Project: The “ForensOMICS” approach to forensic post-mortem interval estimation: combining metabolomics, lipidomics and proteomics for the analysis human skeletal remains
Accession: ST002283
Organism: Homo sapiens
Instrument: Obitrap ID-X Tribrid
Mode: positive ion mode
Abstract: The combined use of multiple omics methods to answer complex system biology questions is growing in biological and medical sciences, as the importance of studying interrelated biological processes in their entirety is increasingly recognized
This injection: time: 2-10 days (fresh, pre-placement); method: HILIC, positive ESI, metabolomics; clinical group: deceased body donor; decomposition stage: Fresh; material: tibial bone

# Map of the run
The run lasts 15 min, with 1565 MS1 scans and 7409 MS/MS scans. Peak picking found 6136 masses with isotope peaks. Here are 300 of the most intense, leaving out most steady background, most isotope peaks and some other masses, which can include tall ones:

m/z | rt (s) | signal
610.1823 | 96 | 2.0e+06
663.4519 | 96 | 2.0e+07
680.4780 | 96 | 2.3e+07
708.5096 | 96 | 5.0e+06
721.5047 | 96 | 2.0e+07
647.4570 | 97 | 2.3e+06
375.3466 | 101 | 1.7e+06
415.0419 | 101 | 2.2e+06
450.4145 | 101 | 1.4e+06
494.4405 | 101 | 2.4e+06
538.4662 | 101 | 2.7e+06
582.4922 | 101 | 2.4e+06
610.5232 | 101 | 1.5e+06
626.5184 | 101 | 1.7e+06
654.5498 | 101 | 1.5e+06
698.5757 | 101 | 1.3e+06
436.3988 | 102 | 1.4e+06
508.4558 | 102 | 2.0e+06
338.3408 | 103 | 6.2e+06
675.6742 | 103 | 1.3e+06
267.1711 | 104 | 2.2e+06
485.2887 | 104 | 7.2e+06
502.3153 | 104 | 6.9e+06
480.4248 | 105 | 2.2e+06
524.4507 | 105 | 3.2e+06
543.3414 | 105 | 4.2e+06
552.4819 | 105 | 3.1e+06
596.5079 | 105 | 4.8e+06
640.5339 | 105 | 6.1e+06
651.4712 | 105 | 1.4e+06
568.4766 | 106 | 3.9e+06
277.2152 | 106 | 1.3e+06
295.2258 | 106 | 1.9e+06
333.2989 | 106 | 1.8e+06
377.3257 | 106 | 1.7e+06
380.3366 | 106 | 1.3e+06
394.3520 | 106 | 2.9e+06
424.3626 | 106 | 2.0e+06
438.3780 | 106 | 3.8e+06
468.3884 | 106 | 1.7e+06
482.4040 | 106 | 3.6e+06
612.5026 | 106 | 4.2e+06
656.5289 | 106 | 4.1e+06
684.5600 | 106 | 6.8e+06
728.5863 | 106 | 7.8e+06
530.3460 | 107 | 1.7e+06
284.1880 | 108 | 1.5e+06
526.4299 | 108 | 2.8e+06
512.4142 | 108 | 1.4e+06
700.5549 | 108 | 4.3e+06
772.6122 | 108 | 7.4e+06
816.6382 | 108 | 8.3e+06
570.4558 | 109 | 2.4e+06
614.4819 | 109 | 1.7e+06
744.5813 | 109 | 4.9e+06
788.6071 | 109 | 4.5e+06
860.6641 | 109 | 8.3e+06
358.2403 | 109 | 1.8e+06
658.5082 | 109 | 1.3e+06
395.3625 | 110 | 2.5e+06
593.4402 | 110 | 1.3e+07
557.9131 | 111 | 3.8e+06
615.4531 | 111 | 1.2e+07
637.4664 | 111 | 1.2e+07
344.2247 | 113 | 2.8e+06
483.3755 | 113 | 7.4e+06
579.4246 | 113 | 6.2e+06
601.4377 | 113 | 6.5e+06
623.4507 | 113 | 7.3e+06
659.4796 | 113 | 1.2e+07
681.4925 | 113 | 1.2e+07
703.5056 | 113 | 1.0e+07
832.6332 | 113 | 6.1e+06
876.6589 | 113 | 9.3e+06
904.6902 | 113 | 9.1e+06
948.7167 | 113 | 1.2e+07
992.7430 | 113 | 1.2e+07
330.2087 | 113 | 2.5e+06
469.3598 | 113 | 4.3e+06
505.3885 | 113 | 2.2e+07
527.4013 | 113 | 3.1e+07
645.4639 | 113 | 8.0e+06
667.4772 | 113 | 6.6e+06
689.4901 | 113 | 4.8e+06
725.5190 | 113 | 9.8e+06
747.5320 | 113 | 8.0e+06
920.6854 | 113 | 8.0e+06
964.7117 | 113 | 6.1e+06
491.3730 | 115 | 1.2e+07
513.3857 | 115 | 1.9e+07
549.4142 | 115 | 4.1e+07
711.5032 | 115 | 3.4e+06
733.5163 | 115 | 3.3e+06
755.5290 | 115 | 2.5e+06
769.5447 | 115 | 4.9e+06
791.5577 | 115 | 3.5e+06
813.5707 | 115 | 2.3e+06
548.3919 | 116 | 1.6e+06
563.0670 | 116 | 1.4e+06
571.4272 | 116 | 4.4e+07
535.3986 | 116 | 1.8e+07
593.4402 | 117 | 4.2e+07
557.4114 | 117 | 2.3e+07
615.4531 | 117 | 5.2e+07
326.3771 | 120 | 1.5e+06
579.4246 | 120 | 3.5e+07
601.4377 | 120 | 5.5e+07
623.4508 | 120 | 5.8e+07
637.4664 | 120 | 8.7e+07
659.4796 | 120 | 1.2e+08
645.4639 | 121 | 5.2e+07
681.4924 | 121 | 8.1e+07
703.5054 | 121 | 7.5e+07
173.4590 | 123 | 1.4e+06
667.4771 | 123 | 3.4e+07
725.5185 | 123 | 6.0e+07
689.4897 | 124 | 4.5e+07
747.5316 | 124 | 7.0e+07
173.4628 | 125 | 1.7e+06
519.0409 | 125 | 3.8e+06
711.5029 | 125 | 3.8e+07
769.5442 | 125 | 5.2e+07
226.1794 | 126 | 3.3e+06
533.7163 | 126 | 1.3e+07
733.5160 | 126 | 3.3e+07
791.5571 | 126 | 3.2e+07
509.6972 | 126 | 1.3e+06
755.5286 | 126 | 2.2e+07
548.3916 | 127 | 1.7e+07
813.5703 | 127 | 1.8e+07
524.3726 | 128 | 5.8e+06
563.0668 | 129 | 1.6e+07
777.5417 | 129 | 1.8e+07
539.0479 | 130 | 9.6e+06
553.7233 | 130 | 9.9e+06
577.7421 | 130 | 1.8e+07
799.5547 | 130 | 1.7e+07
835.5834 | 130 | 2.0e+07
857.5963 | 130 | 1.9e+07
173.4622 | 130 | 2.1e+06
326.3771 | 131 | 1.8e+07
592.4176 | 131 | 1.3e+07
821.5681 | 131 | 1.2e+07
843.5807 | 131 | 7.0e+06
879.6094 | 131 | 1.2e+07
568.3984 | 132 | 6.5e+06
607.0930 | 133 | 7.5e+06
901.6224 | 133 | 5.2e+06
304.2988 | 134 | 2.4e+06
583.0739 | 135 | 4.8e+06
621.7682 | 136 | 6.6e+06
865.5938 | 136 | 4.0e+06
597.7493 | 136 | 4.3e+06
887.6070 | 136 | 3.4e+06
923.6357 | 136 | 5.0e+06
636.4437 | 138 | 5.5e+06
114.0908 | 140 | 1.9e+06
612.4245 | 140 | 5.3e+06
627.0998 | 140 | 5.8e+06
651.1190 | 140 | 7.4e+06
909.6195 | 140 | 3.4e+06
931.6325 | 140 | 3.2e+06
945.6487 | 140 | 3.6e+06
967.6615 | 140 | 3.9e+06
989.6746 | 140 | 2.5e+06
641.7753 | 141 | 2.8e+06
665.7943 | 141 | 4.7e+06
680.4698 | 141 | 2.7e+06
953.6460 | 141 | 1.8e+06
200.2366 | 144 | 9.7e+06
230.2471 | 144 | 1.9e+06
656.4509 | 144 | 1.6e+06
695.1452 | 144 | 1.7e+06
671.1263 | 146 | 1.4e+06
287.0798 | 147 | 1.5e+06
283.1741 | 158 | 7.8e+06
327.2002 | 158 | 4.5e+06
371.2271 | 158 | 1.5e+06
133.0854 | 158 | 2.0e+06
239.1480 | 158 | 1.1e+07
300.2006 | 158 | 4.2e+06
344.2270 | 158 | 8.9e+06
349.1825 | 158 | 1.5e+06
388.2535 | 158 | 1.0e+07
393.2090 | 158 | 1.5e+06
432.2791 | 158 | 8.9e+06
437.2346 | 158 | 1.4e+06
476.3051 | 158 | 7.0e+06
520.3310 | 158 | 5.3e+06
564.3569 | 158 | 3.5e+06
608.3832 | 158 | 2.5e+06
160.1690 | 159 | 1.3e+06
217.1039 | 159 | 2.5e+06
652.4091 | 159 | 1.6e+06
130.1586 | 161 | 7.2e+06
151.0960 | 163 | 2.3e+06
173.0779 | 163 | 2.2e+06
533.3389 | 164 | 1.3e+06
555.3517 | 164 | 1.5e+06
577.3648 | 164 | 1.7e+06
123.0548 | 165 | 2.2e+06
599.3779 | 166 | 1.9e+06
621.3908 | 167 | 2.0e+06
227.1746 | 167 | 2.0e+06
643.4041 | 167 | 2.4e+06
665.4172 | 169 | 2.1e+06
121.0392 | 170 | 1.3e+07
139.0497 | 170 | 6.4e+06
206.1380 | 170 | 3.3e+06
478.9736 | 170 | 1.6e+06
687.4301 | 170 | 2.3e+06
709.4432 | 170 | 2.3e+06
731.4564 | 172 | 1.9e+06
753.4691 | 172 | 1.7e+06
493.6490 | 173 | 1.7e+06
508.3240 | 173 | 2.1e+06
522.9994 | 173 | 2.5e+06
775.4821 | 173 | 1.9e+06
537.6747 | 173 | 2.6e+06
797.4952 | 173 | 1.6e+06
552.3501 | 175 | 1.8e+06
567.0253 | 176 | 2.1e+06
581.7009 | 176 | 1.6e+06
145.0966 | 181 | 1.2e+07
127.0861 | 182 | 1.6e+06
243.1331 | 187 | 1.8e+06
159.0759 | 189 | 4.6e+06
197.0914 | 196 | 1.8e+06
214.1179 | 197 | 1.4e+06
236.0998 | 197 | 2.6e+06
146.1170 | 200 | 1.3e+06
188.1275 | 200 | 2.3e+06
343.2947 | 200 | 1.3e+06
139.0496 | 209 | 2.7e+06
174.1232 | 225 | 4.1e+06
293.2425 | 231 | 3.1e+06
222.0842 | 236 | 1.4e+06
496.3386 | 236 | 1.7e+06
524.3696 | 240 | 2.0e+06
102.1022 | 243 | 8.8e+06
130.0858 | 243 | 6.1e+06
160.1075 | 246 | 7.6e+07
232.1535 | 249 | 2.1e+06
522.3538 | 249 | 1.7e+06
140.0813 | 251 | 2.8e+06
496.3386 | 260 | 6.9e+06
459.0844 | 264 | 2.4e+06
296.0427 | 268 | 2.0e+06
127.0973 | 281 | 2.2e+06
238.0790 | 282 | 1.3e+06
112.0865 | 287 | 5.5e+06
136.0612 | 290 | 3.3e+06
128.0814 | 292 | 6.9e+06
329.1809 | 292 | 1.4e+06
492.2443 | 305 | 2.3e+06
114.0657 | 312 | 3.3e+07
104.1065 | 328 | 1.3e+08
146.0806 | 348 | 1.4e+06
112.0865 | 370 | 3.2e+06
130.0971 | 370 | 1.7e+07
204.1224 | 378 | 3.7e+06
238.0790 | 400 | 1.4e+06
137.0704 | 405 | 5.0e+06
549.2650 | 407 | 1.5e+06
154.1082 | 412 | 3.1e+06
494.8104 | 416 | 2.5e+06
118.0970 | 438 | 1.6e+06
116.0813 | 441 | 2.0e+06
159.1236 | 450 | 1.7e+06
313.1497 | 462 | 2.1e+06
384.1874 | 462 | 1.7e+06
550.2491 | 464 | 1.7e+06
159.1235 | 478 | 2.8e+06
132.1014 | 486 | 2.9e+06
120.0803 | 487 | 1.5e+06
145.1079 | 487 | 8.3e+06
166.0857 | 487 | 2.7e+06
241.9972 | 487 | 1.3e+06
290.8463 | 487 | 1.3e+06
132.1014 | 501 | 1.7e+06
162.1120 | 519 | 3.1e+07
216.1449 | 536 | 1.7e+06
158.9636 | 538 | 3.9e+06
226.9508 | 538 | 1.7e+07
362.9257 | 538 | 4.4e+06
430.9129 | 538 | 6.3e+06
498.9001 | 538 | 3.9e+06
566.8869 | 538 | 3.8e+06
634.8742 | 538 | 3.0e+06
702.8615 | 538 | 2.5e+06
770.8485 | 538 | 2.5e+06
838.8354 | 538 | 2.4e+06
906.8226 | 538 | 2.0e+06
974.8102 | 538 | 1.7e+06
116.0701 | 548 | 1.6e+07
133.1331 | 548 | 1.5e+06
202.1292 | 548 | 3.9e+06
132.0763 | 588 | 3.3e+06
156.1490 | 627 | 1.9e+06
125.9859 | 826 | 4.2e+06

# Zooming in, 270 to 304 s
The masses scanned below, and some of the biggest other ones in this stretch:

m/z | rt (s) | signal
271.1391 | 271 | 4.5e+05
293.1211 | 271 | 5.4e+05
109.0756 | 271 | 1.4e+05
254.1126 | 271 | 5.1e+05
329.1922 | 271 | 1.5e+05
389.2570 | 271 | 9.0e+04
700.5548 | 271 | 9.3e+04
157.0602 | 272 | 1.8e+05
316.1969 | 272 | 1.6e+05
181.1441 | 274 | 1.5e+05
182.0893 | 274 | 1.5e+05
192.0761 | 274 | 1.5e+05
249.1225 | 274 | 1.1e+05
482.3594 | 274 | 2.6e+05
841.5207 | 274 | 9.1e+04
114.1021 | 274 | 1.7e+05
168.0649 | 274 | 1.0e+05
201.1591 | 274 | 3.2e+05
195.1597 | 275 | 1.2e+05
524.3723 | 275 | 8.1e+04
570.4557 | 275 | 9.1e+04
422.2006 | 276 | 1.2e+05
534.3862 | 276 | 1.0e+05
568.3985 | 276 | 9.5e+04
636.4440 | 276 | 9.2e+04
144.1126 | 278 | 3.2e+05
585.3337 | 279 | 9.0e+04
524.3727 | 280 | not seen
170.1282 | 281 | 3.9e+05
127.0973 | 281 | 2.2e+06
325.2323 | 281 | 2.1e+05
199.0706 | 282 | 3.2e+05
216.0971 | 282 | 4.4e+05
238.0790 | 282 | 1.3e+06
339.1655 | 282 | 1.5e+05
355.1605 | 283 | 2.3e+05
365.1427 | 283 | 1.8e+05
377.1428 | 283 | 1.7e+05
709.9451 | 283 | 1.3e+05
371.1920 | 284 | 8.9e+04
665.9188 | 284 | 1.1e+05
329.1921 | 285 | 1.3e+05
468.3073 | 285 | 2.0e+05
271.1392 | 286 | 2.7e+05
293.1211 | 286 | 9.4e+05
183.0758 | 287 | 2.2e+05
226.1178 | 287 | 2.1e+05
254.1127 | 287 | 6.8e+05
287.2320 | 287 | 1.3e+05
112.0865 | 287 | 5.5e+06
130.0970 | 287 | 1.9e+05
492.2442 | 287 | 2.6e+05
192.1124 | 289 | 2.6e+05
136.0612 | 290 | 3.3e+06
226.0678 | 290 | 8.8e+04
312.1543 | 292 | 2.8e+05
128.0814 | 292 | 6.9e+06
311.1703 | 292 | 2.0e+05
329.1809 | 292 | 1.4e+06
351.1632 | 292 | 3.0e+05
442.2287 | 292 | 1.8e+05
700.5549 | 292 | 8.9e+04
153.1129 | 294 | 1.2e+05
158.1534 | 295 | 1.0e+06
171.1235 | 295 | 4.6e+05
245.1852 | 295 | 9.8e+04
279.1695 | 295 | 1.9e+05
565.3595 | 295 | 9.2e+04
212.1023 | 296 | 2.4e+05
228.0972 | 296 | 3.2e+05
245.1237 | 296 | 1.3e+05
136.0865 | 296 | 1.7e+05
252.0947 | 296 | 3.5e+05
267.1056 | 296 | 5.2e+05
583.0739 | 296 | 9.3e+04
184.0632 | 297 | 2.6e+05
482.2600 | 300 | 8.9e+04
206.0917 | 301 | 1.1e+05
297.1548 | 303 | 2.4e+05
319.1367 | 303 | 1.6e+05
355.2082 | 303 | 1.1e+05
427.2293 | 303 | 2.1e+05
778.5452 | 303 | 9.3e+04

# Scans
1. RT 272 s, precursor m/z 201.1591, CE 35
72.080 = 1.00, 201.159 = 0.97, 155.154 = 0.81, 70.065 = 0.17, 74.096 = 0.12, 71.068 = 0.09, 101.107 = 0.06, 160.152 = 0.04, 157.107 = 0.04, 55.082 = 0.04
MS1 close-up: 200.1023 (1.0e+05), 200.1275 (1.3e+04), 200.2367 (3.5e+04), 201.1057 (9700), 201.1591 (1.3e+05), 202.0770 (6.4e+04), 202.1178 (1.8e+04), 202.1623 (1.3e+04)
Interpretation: The ion is C10H21N2O2+.
Peaks:
70.065: C4H8N+
72.080: C4H10N+
74.096: C4H12N+
101.107: C5H13N2+
155.154: C9H19N2+ loss of CH2O2
201.159: C10H21N2O2+ precursor

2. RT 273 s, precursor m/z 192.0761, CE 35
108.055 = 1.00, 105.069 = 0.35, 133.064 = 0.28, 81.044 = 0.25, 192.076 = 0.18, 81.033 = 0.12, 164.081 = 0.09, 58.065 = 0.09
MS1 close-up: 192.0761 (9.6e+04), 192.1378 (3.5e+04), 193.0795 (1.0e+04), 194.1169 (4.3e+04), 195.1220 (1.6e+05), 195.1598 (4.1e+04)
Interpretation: The ion is C9H10N3O2+.
Peaks:
81.033: C5H5O+
81.044: C4H5N2+
105.069: C8H9+ loss of CHN3O2
108.055: C5H6N3+ loss of C4H4O2
164.081: C8H10N3O+ loss of CO
192.076: C9H10N3O2+ precursor

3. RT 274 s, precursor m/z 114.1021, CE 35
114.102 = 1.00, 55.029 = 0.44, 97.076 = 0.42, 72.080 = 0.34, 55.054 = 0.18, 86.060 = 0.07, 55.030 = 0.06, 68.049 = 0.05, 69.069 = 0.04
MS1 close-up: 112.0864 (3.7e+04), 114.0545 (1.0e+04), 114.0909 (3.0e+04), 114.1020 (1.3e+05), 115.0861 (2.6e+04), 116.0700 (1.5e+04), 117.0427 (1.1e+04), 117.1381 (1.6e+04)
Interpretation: C5H12N3+; most likely C5H11N3 as [M+H]+. No structure assigned.
Chance of each structure for C5H11N3 [M+H]+:
pyrrolidine-1-carboximidamide, N=C(N)N1CCCC1 (10%)
none of these (90%)
Peaks:
55.029: C2H3N2+ loss of C3H9N
55.054: C4H7+ loss of CH5N3
68.049: C4H6N+ loss of CH6N2
72.080: C4H10N+ loss of CH2N2
97.076: C5H9N2+ loss of NH3
114.102: C5H12N3+ precursor

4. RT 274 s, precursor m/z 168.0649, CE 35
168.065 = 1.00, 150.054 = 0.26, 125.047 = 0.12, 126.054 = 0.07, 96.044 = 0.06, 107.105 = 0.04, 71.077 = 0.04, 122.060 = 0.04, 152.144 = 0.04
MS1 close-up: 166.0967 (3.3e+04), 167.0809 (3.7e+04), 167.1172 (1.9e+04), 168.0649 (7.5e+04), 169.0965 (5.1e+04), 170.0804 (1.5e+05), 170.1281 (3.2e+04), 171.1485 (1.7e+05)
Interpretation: C8H10NO3+; most likely C8H9NO3 as [M+H]+. No structure assigned.
Peaks:
96.044: C5H6NO+ loss of C3H4O2
122.060: C7H8NO+ loss of CH2O2
125.047: C6H7NO2+•
126.054: C6H8NO2+ loss of C2H2O
150.054: C8H8NO2+ loss of H2O
168.065: C8H10NO3+ precursor

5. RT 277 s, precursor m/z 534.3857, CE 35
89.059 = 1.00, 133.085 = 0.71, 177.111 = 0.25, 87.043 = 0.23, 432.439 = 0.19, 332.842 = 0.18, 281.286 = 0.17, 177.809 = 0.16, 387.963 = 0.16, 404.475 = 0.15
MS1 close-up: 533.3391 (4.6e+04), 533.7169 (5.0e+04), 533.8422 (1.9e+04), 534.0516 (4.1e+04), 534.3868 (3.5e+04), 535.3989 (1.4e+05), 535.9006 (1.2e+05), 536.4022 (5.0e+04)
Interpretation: Unknown. The spectrum may be mixed.

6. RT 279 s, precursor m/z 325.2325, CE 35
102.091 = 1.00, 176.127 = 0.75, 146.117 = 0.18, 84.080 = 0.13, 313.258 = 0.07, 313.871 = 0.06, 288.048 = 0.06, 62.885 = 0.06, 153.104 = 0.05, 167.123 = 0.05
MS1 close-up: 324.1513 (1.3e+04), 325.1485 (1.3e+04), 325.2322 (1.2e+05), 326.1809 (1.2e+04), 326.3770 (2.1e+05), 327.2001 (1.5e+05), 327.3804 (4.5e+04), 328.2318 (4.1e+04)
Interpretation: Not annotated.

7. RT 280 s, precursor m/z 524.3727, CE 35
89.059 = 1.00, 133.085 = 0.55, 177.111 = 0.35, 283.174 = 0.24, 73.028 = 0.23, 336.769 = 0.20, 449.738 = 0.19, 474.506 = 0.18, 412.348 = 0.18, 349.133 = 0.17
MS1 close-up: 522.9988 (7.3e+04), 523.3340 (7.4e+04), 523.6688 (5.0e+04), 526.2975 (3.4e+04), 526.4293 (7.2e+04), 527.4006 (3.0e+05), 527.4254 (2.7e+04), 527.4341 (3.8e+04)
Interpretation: Unassigned.

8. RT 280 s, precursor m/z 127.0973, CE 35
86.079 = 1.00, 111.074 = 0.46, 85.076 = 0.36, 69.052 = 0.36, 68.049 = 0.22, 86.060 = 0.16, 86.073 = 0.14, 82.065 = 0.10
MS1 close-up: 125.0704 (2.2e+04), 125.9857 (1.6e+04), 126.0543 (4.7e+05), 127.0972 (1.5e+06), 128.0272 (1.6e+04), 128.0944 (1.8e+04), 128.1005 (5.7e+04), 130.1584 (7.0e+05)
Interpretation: Ion formula probably C5H11N4+. Much of the strong signal is not assigned to this ion.

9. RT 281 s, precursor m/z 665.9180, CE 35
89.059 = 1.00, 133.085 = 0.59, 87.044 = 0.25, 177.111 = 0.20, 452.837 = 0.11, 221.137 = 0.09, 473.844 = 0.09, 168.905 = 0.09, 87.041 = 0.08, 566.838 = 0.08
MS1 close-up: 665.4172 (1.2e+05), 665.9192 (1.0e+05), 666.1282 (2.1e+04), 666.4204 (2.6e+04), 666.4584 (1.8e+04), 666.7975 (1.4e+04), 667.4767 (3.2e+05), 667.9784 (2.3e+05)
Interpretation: No confident match or formula. The spectrum may be mixed.

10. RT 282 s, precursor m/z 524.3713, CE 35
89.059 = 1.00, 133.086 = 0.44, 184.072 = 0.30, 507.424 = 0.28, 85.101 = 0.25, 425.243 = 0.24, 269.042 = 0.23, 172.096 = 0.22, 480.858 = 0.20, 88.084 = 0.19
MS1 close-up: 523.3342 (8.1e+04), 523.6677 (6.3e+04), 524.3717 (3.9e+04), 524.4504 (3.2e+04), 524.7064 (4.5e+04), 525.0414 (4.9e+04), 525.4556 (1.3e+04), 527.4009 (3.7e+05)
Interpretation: No annotation. The spectrum may be mixed.

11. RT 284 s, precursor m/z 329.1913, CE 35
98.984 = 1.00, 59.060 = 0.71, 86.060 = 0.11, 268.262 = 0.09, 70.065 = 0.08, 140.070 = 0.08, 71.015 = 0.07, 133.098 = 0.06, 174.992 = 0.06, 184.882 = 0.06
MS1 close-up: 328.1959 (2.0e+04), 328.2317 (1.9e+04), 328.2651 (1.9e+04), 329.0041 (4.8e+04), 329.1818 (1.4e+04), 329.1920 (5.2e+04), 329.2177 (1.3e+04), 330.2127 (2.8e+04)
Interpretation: Unknown. The spectrum may be mixed.

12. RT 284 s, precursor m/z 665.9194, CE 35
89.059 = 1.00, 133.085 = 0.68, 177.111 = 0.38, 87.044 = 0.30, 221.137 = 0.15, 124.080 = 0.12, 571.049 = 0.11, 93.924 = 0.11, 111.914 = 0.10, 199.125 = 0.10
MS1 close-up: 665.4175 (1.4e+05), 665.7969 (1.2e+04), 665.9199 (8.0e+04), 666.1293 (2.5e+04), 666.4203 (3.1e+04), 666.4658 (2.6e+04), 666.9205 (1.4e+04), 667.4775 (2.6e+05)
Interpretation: Not annotated. The spectrum may be mixed.

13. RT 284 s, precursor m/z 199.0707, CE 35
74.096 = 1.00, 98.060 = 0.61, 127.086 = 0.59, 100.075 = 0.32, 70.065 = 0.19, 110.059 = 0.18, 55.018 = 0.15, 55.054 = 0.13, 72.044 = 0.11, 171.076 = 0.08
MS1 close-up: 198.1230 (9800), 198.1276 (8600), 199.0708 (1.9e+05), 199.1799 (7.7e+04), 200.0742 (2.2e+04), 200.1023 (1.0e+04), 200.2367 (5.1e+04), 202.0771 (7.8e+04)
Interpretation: The ion is C8H11N2O4+. This ion alone may not settle the call.
Peaks:
55.018: C3H3O+
55.054: C4H7+
70.065: C4H8N+
72.044: C3H6NO+
98.060: C5H8NO+
100.075: C5H10NO+ loss of C3HNO3
110.059: C6H8NO+ loss of C2H3NO3
127.086: C6H11N2O+ loss of C2O3
171.076: C7H11N2O3+ loss of CO

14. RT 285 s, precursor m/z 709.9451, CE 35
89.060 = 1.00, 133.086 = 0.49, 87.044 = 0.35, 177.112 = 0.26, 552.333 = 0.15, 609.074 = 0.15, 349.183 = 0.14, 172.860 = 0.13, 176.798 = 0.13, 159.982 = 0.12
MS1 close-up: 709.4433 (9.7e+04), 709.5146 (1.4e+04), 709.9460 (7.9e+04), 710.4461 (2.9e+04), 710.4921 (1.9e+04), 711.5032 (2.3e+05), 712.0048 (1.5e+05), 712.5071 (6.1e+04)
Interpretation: Unknown. The spectrum may be mixed.

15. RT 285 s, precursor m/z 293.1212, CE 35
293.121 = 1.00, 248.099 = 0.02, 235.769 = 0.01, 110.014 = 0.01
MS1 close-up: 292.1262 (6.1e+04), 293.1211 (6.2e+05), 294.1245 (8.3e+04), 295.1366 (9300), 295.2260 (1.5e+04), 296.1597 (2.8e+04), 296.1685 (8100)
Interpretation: Ion formula probably C11H18N4NaO4+. This scan alone may not settle the call.
Peaks:
248.099: C10H15N3NaO3+ loss of CH3NO
293.121: C11H18N4NaO4+ precursor

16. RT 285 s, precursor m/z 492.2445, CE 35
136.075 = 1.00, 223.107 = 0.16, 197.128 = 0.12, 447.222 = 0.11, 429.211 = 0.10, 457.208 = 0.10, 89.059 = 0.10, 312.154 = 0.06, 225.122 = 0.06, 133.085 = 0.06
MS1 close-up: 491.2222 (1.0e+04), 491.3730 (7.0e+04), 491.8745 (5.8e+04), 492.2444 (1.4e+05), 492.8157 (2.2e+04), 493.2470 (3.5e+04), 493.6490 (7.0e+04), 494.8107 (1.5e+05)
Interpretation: C23H34N5O7+; most likely C23H33N5O7 as [M+H]+. No structure assigned.
Chance of each structure for C23H33N5O7 [M+H]+:
CC(C)CC(NC(=O)C1CCC(=O)N1)C(=O)NC(CO)C(=O)NC(Cc1ccc(O)cc1)C(N)=O (in silico) (14%)
none of these (86%)
Peaks:
89.059: C4H9O2+
133.085: C6H13O3+
136.075: C8H10NO+
197.128: C10H17N2O2+
223.107: C11H15N2O3+
225.122: C11H17N2O3+
312.154: C14H22N3O5+
429.211: C22H29N4O5+ loss of CH5NO2
447.222: C22H31N4O6+ loss of CH3NO
457.208: C23H29N4O6+ loss of H2O + NH3

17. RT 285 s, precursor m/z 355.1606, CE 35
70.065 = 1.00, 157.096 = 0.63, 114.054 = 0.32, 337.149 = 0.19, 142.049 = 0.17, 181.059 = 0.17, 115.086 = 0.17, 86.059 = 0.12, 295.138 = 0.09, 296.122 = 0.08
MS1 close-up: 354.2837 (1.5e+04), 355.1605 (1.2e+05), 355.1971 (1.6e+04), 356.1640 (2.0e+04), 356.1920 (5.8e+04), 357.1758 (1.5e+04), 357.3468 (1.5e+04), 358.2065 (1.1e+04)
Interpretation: Ion formula probably C15H23N4O6+.
Peaks:
70.065: C4H8N+
86.059: C4H8NO+
114.054: C5H8NO2+
115.086: C5H11N2O+
142.049: C6H8NO3+
157.096: C7H13N2O2+
181.059: C8H9N2O3+
295.138: C13H19N4O4+ loss of C2H4O2
296.122: C13H18N3O5+ loss of C2H5NO
337.149: C15H21N4O5+ loss of H2O

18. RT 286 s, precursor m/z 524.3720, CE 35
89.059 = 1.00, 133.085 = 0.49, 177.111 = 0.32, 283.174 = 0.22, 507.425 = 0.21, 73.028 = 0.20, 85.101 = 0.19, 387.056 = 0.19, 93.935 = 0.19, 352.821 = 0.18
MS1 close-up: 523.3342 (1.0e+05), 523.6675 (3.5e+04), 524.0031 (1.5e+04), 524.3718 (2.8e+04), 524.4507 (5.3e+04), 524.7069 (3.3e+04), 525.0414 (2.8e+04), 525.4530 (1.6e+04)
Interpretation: Unknown. The spectrum may be mixed.

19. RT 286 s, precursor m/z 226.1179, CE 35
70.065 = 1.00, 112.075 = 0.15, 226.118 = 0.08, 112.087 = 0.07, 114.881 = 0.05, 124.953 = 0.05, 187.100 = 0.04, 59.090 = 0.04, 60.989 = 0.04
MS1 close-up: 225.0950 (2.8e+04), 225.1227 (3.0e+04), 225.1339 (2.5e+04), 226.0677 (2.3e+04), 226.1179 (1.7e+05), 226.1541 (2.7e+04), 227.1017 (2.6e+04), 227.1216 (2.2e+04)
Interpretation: Ion formula probably C10H16N3O3+.
Peaks:
70.065: C4H8N+
112.075: C6H10NO+
112.087: C5H10N3+
226.118: C10H16N3O3+ precursor

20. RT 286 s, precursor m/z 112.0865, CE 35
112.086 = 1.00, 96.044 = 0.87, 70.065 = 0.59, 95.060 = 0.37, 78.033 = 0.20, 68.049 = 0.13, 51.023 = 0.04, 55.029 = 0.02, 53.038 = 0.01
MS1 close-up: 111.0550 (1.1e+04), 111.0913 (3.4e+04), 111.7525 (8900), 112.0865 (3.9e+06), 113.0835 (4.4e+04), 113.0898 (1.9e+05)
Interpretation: C5H10N3+; most likely C5H9N3 as [M+H]+. No structure assigned.
Chance of each structure for C5H9N3 [M+H]+:
2,5-dihydropyrrole-1-carboximidamide, N=C(N)N1CC=CC1 (29%)
5-imino-3,4-dihydro-2H-pyridin-6-amine, N=C1CCCN=C1N (6%)
none of these (65%)
Peaks:
51.023: C4H3+ loss of CH7N3
68.049: C4H6N+ loss of CH4N2
70.065: C4H8N+ loss of CH2N2
95.060: C5H7N2+ loss of NH3
112.086: C5H10N3+ precursor

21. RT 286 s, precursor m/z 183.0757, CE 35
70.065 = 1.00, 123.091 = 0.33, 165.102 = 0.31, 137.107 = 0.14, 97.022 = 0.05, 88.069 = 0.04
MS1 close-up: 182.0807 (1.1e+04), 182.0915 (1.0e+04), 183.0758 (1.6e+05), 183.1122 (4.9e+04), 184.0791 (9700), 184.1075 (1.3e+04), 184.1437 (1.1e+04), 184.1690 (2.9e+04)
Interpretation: C8H11N2O3+; most likely C8H10N2O3 as [M+H]+. No structure assigned.
Chance of each structure for C8H10N2O3 [M+H]+:
2-[(2S)-pyrrolidin-2-yl]-1,3-oxazole-4-carboxylic acid, O=C(O)c1coc(C2CCCN2)n1 (25%)
none of these (75%)
Peaks:
70.065: C4H8N+

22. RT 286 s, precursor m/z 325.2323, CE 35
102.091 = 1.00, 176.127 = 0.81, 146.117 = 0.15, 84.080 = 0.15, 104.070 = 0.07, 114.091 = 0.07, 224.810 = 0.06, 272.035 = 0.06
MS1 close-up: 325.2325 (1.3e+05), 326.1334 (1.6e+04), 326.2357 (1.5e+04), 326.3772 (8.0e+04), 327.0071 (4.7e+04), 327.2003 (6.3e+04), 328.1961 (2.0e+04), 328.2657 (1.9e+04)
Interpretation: Tentative formulas, best first: C14H33N2O6+ 0.50.

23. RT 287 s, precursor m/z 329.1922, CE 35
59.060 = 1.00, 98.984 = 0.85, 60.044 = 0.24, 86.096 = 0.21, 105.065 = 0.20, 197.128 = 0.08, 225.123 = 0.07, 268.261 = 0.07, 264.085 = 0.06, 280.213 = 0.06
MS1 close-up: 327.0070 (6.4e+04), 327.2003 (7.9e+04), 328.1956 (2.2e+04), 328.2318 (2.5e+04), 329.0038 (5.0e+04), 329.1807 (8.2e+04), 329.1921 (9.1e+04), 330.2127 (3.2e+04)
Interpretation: Not annotated. The spectrum may be mixed.

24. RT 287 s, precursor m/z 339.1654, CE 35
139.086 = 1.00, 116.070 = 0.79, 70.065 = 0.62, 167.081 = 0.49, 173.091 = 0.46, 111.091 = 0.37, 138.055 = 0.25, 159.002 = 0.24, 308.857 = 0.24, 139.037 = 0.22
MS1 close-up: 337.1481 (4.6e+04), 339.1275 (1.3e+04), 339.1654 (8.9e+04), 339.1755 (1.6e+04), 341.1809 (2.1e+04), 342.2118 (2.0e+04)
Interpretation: C15H23N4O5+; most likely C15H22N4O5 as [M+H]+. No structure assigned.
Peaks:
70.065: C4H8N+
111.091: C6H11N2+
116.070: C5H10NO2+
138.055: C7H8NO2+
139.037: C5H5N3O2+•
139.086: C7H11N2O+
159.002: C4H3N2O5+
167.081: C8H11N2O2+
173.091: C7H13N2O3+

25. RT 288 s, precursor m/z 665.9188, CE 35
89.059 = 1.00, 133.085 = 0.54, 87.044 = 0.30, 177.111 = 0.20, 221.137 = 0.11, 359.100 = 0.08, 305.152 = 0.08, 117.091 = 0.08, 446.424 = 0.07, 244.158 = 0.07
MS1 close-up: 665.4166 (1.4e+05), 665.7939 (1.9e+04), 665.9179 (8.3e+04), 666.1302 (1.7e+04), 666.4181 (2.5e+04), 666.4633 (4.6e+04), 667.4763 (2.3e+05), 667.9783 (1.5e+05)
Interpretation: No annotation. The spectrum may be mixed.

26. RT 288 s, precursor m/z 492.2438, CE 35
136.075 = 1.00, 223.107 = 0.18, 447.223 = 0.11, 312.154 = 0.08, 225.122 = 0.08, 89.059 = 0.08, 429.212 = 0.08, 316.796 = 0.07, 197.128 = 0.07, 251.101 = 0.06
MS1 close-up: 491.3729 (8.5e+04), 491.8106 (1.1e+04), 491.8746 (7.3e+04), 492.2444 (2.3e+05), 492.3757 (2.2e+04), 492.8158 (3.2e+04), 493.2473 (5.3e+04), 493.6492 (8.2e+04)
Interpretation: C23H34N5O7+; most likely C23H33N5O7 as [M+H]+. No structure assigned. Likely class: Polypeptides.
Chance of each structure for C23H33N5O7 [M+H]+:
CC(C)CC(NC(=O)C1CCC(=O)N1)C(=O)NC(CO)C(=O)NC(Cc1ccc(O)cc1)C(N)=O (in silico) (14%)
none of these (86%)
Peaks:
89.059: C4H9O2+
136.075: C8H10NO+
197.128: C10H17N2O2+
223.107: C11H15N2O3+
225.122: C11H17N2O3+
251.101: C12H15N2O4+
312.154: C14H22N3O5+
429.212: C22H29N4O5+ loss of CH5NO2
447.223: C22H31N4O6+ loss of CH3NO

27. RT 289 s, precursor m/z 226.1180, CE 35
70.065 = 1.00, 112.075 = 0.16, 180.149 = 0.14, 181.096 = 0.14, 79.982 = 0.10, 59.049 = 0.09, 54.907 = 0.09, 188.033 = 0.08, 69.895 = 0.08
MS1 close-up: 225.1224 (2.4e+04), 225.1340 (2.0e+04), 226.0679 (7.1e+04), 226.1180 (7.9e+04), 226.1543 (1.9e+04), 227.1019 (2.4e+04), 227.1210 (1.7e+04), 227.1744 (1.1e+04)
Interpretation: Ion formula probably C10H16N3O3+. The spectrum may be mixed.
Peaks:
59.049: C3H7O+
70.065: C4H8N+
112.075: C6H10NO+
181.096: C9H13N2O2+ loss of CH3NO

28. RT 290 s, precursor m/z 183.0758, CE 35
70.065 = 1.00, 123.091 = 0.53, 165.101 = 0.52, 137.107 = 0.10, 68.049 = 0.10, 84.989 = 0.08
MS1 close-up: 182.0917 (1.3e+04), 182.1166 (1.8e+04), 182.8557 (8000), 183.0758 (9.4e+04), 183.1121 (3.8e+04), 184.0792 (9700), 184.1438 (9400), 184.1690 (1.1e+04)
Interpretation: C8H11N2O3+; most likely C8H10N2O3 as [M+H]+. No structure assigned.
Chance of each structure for C8H10N2O3 [M+H]+:
2-[(2S)-pyrrolidin-2-yl]-1,3-oxazole-4-carboxylic acid, O=C(O)c1coc(C2CCCN2)n1 (25%)
none of these (75%)
Peaks:
68.049: C4H6N+
70.065: C4H8N+

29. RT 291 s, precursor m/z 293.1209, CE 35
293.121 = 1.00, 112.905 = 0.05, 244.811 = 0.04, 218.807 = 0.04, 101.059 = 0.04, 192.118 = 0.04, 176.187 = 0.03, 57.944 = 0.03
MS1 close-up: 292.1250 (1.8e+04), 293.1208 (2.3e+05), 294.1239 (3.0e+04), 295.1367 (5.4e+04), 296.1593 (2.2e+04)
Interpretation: Ion formula probably C11H18N4NaO4+. This scan alone may not settle the call.

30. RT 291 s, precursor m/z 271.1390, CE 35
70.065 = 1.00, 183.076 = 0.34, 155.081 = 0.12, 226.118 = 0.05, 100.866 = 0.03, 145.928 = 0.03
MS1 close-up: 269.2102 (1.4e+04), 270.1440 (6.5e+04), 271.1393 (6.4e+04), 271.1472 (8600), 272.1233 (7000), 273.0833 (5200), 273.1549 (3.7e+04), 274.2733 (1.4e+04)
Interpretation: C11H19N4O4+; most likely C11H18N4O4 as [M+H]+. No structure assigned. Likely class: Carboxylic acids and derivatives.
Chance of each structure for C11H18N4O4 [M+H]+:
CC(NC(=O)C1CCCN1C(=O)CNC=O)C(N)=O (in silico) (11%)
CC(NC(=O)CNC(=O)C1CCCN1C=O)C(N)=O (in silico) (8%)
none of these (81%)
Peaks:
70.065: C4H8N+
155.081: C7H11N2O2+
183.076: C8H11N2O3+ loss of C3H8N2O
226.118: C10H16N3O3+ loss of CH3NO

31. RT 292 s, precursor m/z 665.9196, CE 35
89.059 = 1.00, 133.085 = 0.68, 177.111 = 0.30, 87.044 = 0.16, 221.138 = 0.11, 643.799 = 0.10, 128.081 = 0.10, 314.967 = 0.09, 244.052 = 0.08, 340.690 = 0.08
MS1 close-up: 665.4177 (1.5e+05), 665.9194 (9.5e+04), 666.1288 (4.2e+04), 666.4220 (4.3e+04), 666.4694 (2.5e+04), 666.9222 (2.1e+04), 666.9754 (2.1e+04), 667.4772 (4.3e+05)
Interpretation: No confident match or formula. The spectrum may be mixed.

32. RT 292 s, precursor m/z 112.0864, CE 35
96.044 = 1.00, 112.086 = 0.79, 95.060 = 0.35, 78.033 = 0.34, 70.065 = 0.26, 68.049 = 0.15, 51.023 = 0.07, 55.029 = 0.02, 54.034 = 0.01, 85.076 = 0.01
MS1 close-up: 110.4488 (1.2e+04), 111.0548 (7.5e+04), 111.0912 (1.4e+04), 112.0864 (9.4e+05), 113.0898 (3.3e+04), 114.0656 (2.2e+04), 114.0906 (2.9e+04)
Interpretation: The ion is C5H10N3+. Possibly formed in the source.

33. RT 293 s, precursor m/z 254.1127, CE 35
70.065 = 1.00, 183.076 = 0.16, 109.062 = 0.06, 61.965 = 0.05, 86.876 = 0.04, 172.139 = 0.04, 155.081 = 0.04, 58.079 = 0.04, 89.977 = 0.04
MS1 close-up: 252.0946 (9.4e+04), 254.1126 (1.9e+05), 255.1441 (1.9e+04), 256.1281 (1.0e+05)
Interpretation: The ion is C11H16N3O4+. Likely class: Carboxylic acids and derivatives.
Peaks:
70.065: C4H8N+
155.081: C7H11N2O2+ loss of C4H5NO2
183.076: C8H11N2O3+ loss of C3H5NO

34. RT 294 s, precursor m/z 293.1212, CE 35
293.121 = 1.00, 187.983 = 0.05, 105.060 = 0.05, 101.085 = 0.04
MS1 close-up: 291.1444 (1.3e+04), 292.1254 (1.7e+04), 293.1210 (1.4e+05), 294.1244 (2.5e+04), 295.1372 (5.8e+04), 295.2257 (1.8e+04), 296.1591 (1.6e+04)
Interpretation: Appears at about the same time as scan 30, and the two masses fit one molecule, C11H18N4O4, as [M+H]+ there and [M+Na]+ here. That would make the ion C11H18N4NaO4+.

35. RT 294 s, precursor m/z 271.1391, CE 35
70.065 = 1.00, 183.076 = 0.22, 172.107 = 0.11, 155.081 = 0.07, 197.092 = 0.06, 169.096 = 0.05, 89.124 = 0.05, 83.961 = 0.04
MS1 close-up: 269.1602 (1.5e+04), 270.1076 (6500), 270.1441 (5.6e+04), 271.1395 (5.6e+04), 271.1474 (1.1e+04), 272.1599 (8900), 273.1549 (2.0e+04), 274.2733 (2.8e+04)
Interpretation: C11H19N4O4+; most likely C11H18N4O4 as [M+H]+. No structure assigned. Likely class: Carboxylic acids and derivatives.
Chance of each structure for C11H18N4O4 [M+H]+:
CC(NC(=O)C1CCCN1C(=O)CNC=O)C(N)=O (in silico) (11%)
CC(NC(=O)CNC(=O)C1CCCN1C=O)C(N)=O (in silico) (8%)
none of these (81%)
Peaks:
70.065: C4H8N+
155.081: C7H11N2O2+
169.096: C8H13N2O2+
172.107: C7H14N3O2+ loss of C4H5NO2
183.076: C8H11N2O3+ loss of C3H8N2O
197.092: C9H13N2O3+ loss of C2H6N2O

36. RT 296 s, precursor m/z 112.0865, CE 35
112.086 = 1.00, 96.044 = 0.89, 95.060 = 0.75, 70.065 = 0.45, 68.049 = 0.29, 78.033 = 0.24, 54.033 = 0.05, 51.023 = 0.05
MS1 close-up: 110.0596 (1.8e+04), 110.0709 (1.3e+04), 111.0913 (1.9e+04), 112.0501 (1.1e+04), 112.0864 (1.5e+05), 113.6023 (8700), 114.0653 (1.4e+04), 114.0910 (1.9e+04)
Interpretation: The ion is C5H10N3+. Possibly formed in the source.
Peaks:
51.023: C4H3+ loss of CH7N3
54.033: C3H4N+ loss of C2H6N2
68.049: C4H6N+ loss of CH4N2
70.065: C4H8N+ loss of CH2N2
95.060: C5H7N2+ loss of NH3
112.086: C5H10N3+ precursor

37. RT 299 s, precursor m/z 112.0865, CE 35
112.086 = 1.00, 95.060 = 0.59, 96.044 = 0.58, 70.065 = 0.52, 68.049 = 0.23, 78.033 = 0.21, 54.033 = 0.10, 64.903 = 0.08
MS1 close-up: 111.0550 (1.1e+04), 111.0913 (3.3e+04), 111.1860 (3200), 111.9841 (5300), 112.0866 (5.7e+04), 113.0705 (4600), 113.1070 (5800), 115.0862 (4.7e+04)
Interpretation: The ion is C5H10N3+. Possibly formed in the source.
Peaks:
54.033: C3H4N+ loss of C2H6N2
68.049: C4H6N+ loss of CH4N2
70.065: C4H8N+ loss of CH2N2
95.060: C5H7N2+ loss of NH3
112.086: C5H10N3+ precursor

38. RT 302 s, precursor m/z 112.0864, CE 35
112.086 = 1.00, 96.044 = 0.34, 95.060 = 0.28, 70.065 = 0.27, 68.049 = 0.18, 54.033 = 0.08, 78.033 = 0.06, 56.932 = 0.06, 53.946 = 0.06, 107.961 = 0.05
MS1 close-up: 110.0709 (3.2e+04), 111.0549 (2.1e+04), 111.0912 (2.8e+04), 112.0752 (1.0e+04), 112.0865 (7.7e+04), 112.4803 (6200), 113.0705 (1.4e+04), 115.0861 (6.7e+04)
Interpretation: The ion is C5H10N3+. Possibly formed in the source.
Peaks:
54.033: C3H4N+ loss of C2H6N2
68.049: C4H6N+ loss of CH4N2
70.065: C4H8N+ loss of CH2N2
95.060: C5H7N2+ loss of NH3
112.086: C5H10N3+ precursor

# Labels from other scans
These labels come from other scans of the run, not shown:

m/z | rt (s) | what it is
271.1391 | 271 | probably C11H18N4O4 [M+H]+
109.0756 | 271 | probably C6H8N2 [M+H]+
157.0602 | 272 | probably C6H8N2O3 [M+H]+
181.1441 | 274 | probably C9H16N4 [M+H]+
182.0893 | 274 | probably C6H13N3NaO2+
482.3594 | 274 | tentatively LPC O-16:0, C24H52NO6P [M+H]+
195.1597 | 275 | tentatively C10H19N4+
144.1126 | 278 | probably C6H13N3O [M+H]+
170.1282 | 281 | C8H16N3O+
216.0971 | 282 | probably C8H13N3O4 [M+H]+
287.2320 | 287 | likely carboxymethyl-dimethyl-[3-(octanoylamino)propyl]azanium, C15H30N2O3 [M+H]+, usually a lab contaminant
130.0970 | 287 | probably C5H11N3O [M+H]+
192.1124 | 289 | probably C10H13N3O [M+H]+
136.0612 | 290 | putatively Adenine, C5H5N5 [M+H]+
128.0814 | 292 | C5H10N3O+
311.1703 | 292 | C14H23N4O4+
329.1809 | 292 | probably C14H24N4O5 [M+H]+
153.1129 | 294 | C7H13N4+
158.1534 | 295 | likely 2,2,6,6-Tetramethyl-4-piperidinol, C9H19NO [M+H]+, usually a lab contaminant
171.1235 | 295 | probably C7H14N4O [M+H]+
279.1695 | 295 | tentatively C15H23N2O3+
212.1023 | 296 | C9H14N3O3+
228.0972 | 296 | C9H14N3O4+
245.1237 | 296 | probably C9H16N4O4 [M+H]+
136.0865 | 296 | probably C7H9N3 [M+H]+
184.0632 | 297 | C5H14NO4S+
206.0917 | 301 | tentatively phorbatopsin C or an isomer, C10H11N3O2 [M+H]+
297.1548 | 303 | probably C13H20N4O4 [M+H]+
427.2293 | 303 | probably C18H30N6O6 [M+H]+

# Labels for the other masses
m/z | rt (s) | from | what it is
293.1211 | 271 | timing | probably [M+Na]+ of the molecule that gives 271.1391 (C11H18N4O4)
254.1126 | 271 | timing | probably [M+H-NH3]+ of the molecule that gives 271.1391 (C11H18N4O4)
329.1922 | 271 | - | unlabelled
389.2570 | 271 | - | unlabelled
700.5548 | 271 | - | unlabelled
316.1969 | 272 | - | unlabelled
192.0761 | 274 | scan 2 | C9H10N3O2+
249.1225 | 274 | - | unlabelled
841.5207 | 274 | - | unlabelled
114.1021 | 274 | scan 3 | probably C5H11N3 [M+H]+
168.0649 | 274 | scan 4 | probably C8H9NO3 [M+H]+
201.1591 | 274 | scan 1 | C10H21N2O2+
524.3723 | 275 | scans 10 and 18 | unlabelled
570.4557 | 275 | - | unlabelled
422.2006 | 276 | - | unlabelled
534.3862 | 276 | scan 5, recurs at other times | unlabelled (perhaps background, or a peak's tail)
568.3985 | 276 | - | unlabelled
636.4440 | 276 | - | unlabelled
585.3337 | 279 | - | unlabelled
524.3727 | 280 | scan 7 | unlabelled
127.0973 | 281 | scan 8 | tentatively C5H11N4+ (the spectrum may be mixed)
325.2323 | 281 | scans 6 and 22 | unlabelled
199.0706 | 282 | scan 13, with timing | probably [M+H-NH3]+ of the molecule that gives 216.0971 (C8H13N3O4)
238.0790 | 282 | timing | probably [M+Na]+ of the molecule that gives 216.0971 (C8H13N3O4)
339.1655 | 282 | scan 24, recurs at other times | probably C15H22N4O5 [M+H]+ (perhaps background, or a peak's tail)
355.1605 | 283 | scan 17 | tentatively C15H23N4O6+
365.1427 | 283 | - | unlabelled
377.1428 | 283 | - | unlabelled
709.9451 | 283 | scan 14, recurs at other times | unlabelled (perhaps background, or a peak's tail)
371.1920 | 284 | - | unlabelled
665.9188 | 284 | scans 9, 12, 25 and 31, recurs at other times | unlabelled (perhaps background, or a peak's tail)
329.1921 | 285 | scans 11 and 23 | unlabelled
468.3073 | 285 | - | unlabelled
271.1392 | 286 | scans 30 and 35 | probably C11H18N4O4 [M+H]+
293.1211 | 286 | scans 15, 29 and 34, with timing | probably [M+Na]+ of the molecule that gives 271.1392 (C11H18N4O4)
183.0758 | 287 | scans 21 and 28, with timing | C8H11N2O3+, probably an in-source fragment of the molecule that gives 271.1392 (C11H18N4O4)
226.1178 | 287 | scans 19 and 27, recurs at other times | tentatively C10H16N3O3+ (perhaps background, or a peak's tail)
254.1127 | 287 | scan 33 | C11H16N3O4+
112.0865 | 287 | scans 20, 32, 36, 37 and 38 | probably C5H9N3 [M+H]+
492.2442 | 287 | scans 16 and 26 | probably C23H33N5O7 [M+H]+
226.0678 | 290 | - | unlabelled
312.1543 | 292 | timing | probably [M+H-NH3]+ of the molecule that gives 329.1809 (C14H24N4O5)
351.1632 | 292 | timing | probably [M+Na]+ of the molecule that gives 329.1809 (C14H24N4O5)
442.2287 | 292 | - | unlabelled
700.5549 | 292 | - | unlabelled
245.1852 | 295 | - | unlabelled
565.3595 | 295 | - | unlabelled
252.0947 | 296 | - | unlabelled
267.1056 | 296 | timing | probably [M+Na]+ of the molecule that gives 245.1237 (C9H16N4O4)
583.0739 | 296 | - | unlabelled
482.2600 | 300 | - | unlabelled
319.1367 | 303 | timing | probably [M+Na]+ of the molecule that gives 297.1548 (C13H20N4O4)
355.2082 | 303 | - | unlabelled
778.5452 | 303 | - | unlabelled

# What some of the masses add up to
- At 271 s, 3 masses probably come from one molecule, C11H18N4O4: 271.1391 [M+H]+, 293.1211 [M+Na]+ and 254.1126 [M+H-NH3]+.
- At 282 s, 3 masses probably come from one molecule, C8H13N3O4: 216.0971 [M+H]+, 238.0790 [M+Na]+ and 199.0706 [M+H-NH3]+.
- At 286 s, 3 masses probably come from one molecule, C11H18N4O4: 271.1392 [M+H]+, 293.1211 [M+Na]+ and 183.0758 fragment.
- At 292 s, 3 masses probably come from one molecule, C14H24N4O5: 329.1809 [M+H]+, 351.1632 [M+Na]+ and 312.1543 [M+H-NH3]+.
- At 296 s, 2 masses probably come from one molecule, C9H16N4O4: 245.1237 [M+H]+ and 267.1056 [M+Na]+.
- At 303 s, 2 masses probably come from one molecule, C13H20N4O4: 297.1548 [M+H]+ and 319.1367 [M+Na]+.